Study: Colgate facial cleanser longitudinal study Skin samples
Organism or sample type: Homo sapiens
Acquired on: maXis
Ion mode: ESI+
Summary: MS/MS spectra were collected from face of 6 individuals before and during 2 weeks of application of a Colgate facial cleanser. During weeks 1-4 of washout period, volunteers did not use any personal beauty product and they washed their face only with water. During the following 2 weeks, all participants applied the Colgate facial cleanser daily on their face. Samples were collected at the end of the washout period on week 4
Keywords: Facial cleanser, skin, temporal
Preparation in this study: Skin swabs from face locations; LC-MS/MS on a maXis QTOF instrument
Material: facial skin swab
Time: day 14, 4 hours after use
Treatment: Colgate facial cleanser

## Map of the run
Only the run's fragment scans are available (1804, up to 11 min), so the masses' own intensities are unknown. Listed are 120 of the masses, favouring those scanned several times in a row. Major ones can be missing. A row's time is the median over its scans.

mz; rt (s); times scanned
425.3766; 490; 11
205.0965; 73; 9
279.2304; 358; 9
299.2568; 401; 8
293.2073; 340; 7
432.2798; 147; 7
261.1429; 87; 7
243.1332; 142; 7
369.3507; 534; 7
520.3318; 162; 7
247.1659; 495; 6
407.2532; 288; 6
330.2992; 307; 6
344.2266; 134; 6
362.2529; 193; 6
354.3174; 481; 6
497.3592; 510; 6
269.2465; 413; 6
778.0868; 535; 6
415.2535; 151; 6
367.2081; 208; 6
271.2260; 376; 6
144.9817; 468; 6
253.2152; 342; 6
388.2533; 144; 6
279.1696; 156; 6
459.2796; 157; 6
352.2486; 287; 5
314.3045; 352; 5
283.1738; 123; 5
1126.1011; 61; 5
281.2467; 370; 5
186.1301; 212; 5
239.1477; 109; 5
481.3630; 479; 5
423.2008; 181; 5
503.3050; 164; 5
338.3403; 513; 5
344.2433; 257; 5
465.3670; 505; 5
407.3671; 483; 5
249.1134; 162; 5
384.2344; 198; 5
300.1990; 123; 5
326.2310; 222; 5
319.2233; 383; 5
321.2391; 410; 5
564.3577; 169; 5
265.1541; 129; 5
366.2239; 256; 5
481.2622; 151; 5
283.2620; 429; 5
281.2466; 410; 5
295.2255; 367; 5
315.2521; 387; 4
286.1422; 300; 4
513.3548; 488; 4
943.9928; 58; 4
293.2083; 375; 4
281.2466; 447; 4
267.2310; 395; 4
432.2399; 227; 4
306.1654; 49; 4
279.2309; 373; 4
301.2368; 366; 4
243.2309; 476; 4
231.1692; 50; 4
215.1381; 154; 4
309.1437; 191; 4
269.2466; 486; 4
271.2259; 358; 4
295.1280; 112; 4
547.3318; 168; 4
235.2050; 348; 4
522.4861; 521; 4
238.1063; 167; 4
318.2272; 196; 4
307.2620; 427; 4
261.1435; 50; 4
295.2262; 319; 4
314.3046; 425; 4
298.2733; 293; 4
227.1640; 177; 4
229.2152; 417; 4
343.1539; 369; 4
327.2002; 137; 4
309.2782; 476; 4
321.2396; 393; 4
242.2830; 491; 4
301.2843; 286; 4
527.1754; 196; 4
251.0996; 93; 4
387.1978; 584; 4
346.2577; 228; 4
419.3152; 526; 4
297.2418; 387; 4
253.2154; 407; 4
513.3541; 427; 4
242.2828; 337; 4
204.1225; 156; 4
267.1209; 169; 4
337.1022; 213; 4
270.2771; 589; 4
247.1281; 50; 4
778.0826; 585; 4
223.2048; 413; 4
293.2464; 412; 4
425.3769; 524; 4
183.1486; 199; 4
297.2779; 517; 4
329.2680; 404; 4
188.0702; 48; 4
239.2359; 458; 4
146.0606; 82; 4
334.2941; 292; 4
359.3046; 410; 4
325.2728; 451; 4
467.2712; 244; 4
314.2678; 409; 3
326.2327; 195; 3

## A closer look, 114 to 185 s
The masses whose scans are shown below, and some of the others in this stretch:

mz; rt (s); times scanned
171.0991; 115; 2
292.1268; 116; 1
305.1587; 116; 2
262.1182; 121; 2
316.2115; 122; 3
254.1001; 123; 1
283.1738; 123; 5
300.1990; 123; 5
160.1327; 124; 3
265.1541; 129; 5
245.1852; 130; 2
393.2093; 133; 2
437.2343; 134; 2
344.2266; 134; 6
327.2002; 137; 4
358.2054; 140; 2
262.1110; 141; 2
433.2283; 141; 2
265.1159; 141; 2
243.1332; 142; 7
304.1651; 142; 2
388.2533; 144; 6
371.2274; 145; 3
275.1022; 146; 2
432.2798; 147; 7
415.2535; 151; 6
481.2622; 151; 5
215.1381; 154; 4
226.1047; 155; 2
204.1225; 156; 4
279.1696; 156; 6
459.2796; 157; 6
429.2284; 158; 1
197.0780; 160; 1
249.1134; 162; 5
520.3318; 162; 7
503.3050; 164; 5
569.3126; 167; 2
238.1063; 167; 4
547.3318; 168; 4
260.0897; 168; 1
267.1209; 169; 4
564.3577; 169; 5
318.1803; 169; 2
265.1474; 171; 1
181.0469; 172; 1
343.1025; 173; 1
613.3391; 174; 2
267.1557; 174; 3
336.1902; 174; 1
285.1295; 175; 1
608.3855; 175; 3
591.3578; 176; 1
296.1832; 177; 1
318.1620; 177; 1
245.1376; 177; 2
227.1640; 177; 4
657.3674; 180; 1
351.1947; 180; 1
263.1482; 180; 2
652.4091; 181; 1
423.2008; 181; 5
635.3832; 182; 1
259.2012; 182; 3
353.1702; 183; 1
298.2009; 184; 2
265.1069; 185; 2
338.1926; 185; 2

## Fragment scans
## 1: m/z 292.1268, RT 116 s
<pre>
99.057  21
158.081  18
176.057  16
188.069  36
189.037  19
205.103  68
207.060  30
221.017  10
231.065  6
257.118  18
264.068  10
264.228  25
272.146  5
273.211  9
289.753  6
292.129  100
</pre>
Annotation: Ion formula probably C14H18N3O4+. A better scan would help confirm this.

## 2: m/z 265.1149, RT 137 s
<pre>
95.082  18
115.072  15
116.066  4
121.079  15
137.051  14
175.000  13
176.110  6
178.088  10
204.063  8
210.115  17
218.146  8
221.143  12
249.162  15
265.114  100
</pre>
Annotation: Composition C11H18N2NaO4+; not identified further. This ion alone may not settle the call.

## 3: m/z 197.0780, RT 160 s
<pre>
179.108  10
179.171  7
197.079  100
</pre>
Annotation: Ion formula probably C8H14NaO4+. A better scan would help confirm this.

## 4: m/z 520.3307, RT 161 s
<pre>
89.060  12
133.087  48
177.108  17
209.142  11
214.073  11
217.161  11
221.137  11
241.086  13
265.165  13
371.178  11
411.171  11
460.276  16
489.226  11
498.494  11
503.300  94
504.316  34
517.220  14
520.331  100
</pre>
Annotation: Ion formula probably C22H50NO12+.

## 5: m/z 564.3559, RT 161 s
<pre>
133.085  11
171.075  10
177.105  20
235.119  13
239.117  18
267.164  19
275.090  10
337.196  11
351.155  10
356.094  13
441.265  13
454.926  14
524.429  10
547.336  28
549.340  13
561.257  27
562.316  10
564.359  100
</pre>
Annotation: Ion formula probably C24H54NO13+. A better scan would help confirm this.

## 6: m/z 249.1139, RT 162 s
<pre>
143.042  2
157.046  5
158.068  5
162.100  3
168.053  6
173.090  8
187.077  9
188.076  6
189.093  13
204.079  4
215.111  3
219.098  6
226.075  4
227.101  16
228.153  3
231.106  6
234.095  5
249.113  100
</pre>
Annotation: Ion formula probably C14H17O4+. A better scan would help confirm this.

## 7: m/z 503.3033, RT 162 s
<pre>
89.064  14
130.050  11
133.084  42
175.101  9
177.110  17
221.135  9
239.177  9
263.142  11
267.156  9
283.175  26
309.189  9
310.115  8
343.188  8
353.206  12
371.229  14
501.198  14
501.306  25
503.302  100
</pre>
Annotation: Composition C22H47O12+; not identified further. A better scan would help confirm this.

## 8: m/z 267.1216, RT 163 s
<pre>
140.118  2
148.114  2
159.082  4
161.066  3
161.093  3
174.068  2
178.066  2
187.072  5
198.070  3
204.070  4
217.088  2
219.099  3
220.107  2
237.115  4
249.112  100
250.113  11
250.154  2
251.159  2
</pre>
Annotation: Likely formula C14H18O5 ([M+H]+, ion C14H19O5+). A better scan would help confirm this.

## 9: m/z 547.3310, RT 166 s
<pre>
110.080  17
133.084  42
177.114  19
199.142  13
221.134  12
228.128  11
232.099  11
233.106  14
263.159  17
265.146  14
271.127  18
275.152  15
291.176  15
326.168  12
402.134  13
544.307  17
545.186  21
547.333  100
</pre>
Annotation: Ion formula probably C24H51O13+. A better scan would help confirm this.

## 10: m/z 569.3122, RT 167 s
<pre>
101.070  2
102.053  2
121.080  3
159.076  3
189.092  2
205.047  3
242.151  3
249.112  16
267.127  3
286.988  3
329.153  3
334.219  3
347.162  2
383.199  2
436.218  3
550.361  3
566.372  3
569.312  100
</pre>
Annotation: Ion formula probably C24H50NaO13+. This ion alone may not settle the call.

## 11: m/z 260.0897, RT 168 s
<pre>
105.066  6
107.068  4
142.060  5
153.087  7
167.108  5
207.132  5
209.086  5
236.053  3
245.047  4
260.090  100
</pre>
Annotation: Ion formula probably C12H15NNaO4+. A better scan would help confirm this.

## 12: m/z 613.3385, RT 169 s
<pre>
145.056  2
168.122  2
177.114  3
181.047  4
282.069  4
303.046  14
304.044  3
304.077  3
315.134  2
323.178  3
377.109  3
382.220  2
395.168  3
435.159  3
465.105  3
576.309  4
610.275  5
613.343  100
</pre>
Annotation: Ion formula probably C26H54NaO14+. This ion alone may not settle the call.

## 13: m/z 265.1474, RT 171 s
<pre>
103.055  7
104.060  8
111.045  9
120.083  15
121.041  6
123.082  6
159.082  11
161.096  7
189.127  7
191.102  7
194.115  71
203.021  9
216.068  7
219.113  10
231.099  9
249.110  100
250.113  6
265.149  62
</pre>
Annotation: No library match. No formula scored well. Small ions: 103.055 C8H7+.

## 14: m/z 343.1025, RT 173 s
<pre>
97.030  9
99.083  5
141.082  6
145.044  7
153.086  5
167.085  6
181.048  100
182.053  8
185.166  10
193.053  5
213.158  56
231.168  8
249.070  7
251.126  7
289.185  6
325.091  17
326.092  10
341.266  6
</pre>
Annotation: Ion formula probably C15H19O9+.

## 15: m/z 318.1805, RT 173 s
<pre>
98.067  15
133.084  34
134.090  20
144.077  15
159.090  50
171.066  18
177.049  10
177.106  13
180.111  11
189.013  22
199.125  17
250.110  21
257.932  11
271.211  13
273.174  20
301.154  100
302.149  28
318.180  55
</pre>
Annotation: Likely formula C17H23N3O3 ([M+H]+, ion C17H24N3O3+).
Structure candidates for C17H23N3O3 [M+H]+, most likely first:
- CC(C)CC(NC(=O)C(N)Cc1c[nH]c2ccccc12)C(=O)O 0.10
- tryptophylisoleucine, CCC(C)C(NC(=O)C(N)Cc1c[nH]c2ccccc12)C(=O)O 0.08
- other 0.82

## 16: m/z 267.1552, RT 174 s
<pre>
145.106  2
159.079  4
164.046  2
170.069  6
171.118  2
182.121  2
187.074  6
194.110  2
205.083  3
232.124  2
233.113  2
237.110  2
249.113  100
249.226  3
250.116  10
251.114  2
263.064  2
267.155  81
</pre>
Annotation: Composition C13H24NaO4+; not identified further. Some main peaks are unassigned, so the spectrum may be mixed.

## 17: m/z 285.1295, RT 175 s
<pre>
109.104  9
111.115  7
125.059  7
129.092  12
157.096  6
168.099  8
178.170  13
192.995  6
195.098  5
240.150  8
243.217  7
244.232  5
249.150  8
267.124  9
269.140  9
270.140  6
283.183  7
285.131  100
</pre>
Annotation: Composition C12H22NaO6+; not identified further. This ion alone may not settle the call.

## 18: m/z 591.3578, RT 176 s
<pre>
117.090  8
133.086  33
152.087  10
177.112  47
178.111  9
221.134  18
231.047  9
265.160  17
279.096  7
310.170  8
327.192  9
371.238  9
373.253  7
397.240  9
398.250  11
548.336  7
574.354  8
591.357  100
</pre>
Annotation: Likely HO-PEG13-OH, OCCOCCOCCOCCOCCOCCOCCOCCOCCOCCOCCOCCOCCO (C26H54O14, [M+H]+). Class: Organooxygen compounds.
Structure candidates for C26H54O14 [M+H]+, most likely first:
- HO-PEG13-OH, OCCOCCOCCOCCOCCOCCOCCOCCOCCOCCOCCOCCOCCO 0.83
- other 0.17

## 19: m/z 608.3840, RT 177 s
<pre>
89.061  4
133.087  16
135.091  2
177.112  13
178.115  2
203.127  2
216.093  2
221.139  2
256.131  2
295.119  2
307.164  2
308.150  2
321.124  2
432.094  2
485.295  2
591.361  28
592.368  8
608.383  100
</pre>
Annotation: Comes out with scan 18, and together they fit one molecule, C26H54O14, as [M+H]+ there and [M+NH4]+ here. Likely HO-PEG13-OH, OCCOCCOCCOCCOCCOCCOCCOCCOCCOCCOCCOCCOCCO (C26H54O14, [M+NH4]+).
Structure candidates for C26H54O14 [M+NH4]+, most likely first:
- HO-PEG13-OH, OCCOCCOCCOCCOCCOCCOCCOCCOCCOCCOCCOCCOCCO 0.75
- other 0.25

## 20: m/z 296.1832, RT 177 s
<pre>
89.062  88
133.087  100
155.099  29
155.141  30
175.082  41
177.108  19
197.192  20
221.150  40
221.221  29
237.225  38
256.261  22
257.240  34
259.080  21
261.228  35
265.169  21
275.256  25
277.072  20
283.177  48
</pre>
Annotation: Ion formula probably C16H26NO4+. A better scan would help confirm this. Some main peaks are unassigned, so the spectrum may be mixed.

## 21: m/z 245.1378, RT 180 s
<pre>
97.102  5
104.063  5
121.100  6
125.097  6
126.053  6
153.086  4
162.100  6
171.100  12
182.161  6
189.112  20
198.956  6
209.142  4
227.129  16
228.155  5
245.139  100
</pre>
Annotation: Ion formula probably C12H21O5+.

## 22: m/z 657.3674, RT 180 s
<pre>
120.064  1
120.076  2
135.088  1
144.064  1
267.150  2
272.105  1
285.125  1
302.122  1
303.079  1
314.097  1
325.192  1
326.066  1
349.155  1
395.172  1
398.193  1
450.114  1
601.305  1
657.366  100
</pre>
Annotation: Ion formula probably C28H58NaO15+. This ion alone may not settle the call.

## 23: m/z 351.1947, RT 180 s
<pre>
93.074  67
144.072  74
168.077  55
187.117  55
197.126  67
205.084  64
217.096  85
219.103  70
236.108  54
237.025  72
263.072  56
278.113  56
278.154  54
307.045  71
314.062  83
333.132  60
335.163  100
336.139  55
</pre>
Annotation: Ion formula probably C23H27O3+. Some main peaks are unassigned, so the spectrum may be mixed.

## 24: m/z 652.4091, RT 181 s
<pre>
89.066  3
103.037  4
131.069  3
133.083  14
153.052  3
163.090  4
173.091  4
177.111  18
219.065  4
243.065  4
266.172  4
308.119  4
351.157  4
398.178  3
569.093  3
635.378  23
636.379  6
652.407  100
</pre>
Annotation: Composition C28H62NO15+; not identified further. A better scan would help confirm this.

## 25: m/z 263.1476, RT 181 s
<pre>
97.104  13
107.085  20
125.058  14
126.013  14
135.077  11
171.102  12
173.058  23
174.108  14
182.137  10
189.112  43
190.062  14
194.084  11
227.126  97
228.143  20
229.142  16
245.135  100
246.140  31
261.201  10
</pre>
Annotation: Composition C12H23O6+; not identified further. A better scan would help confirm this.

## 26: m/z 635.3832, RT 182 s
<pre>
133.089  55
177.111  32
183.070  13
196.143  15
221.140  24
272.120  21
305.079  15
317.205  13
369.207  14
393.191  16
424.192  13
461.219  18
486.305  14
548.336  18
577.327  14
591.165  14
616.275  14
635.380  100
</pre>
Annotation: Ion formula probably C28H59O15+. A better scan would help confirm this.

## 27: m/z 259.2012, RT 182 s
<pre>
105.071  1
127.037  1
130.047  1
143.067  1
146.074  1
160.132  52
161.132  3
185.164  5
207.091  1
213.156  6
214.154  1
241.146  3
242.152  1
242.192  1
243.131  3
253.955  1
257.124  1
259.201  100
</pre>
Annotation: Likely formula C13H26N2O3 ([M+H]+, ion C13H27N2O3+). Class: Carboxylic acids and derivatives. A better scan would help confirm this.

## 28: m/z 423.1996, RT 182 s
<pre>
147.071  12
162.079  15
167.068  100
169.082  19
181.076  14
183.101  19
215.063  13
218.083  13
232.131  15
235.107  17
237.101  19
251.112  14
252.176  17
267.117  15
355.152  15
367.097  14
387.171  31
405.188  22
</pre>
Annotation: Ion formula probably C22H31O8+. A better scan would help confirm this.

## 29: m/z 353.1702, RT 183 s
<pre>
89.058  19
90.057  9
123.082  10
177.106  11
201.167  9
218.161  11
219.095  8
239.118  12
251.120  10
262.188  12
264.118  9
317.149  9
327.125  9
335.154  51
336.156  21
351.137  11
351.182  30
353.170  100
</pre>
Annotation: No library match. No formula scored well. Losses from the precursor: 2 H2O to 317.149. Small ions: 89.058 C4H9O2+.

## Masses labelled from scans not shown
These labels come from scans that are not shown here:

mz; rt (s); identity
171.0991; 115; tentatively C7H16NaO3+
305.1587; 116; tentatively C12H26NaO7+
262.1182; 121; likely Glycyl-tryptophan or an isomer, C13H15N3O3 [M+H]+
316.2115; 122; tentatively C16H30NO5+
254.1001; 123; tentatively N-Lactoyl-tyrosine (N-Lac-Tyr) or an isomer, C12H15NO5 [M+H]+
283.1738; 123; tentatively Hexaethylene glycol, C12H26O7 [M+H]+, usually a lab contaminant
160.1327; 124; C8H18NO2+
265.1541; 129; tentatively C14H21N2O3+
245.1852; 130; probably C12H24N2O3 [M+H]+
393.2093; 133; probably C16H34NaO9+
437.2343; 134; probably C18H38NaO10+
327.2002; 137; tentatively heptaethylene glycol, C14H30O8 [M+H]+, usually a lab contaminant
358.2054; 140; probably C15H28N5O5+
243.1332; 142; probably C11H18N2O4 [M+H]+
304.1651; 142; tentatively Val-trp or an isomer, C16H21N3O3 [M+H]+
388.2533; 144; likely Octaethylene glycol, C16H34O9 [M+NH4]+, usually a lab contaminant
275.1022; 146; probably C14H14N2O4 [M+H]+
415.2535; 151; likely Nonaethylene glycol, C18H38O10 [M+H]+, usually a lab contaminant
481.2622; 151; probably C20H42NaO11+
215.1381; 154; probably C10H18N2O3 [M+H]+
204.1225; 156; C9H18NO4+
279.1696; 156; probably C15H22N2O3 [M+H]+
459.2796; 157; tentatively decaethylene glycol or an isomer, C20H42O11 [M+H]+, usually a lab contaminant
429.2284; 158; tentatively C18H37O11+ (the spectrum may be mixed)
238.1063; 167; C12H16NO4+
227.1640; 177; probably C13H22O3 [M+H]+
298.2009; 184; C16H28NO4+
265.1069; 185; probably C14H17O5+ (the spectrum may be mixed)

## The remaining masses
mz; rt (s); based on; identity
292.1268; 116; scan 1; tentatively C14H18N3O4+
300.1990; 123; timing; probably [M+NH4]+ of the molecule that gives 283.1738 (tentatively Hexaethylene glycol), usually a lab contaminant
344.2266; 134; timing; probably [M+NH4]+ of the molecule that gives 327.2002 (tentatively heptaethylene glycol), usually a lab contaminant
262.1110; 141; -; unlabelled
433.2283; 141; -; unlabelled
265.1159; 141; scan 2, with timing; probably [M+Na]+ of the molecule that gives 243.1332 (C11H18N2O4)
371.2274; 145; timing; probably [M+H]+ of the molecule that gives 388.2533 (likely Octaethylene glycol), usually a lab contaminant
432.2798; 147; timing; probably [M+NH4]+ of the molecule that gives 415.2535 (likely Nonaethylene glycol), usually a lab contaminant
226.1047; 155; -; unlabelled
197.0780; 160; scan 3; tentatively C8H14NaO4+
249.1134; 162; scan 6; tentatively C14H17O4+
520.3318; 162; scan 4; tentatively C22H50NO12+, in a PEG-type series, so probably a contaminant
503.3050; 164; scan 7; probably C22H47O12+, in a PEG-type series, so probably a contaminant
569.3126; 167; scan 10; tentatively C24H50NaO13+
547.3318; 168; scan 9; tentatively C24H51O13+, in a PEG-type series, so probably a contaminant
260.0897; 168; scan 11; tentatively C12H15NNaO4+
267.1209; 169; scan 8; probably C14H18O5 [M+H]+
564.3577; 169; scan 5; tentatively C24H54NO13+, in a PEG-type series, so probably a contaminant
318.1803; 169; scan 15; probably C17H23N3O3 [M+H]+
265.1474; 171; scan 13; unlabelled
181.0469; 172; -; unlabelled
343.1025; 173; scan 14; tentatively C15H19O9+
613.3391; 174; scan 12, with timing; probably [M+Na]+ of the molecule that gives 591.3578 (likely HO-PEG13-OH), usually a lab contaminant
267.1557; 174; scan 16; probably C13H24NaO4+ (the spectrum may be mixed)
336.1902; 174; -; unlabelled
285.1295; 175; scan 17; probably C12H22NaO6+
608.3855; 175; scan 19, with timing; probably [M+NH4]+ of the molecule that gives 591.3578 (likely HO-PEG13-OH), usually a lab contaminant
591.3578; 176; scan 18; likely HO-PEG13-OH, C26H54O14 [M+H]+, usually a lab contaminant
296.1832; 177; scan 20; tentatively C16H26NO4+ (the spectrum may be mixed)
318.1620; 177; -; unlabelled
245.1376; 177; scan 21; tentatively C12H21O5+
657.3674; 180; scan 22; tentatively C28H58NaO15+
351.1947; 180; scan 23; tentatively C23H27O3+ (the spectrum may be mixed)
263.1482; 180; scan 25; probably C12H23O6+
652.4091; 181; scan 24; probably C28H62NO15+, in a PEG-type series, so probably a contaminant
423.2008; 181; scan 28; tentatively C22H31O8+
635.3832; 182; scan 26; tentatively C28H59O15+, in a PEG-type series, so probably a contaminant
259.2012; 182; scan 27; probably C13H26N2O3 [M+H]+
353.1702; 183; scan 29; unlabelled
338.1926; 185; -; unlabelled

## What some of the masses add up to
- At 123 s, 2 masses probably come from one molecule, tentatively Hexaethylene glycol (C12H26O7), usually a lab contaminant: 283.1738 [M+H]+ and 300.1990 [M+NH4]+.
- At 137 s, 2 masses probably come from one molecule, tentatively heptaethylene glycol (C14H30O8), usually a lab contaminant: 327.2002 [M+H]+ and 344.2266 [M+NH4]+.
- At 142 s, 2 masses probably come from one molecule, C11H18N2O4: 243.1332 [M+H]+ and 265.1159 [M+Na]+.
- At 144 s, 2 masses probably come from one molecule, likely Octaethylene glycol (C16H34O9), usually a lab contaminant: 388.2533 [M+NH4]+ and 371.2274 [M+H]+.
- At 151 s, 2 masses probably come from one molecule, likely Nonaethylene glycol (C18H38O10), usually a lab contaminant: 415.2535 [M+H]+ and 432.2798 [M+NH4]+.
- At 176 s, 3 masses probably come from one molecule, likely HO-PEG13-OH (C26H54O14), usually a lab contaminant: 591.3578 [M+H]+, 613.3391 [M+Na]+ and 608.3855 [M+NH4]+.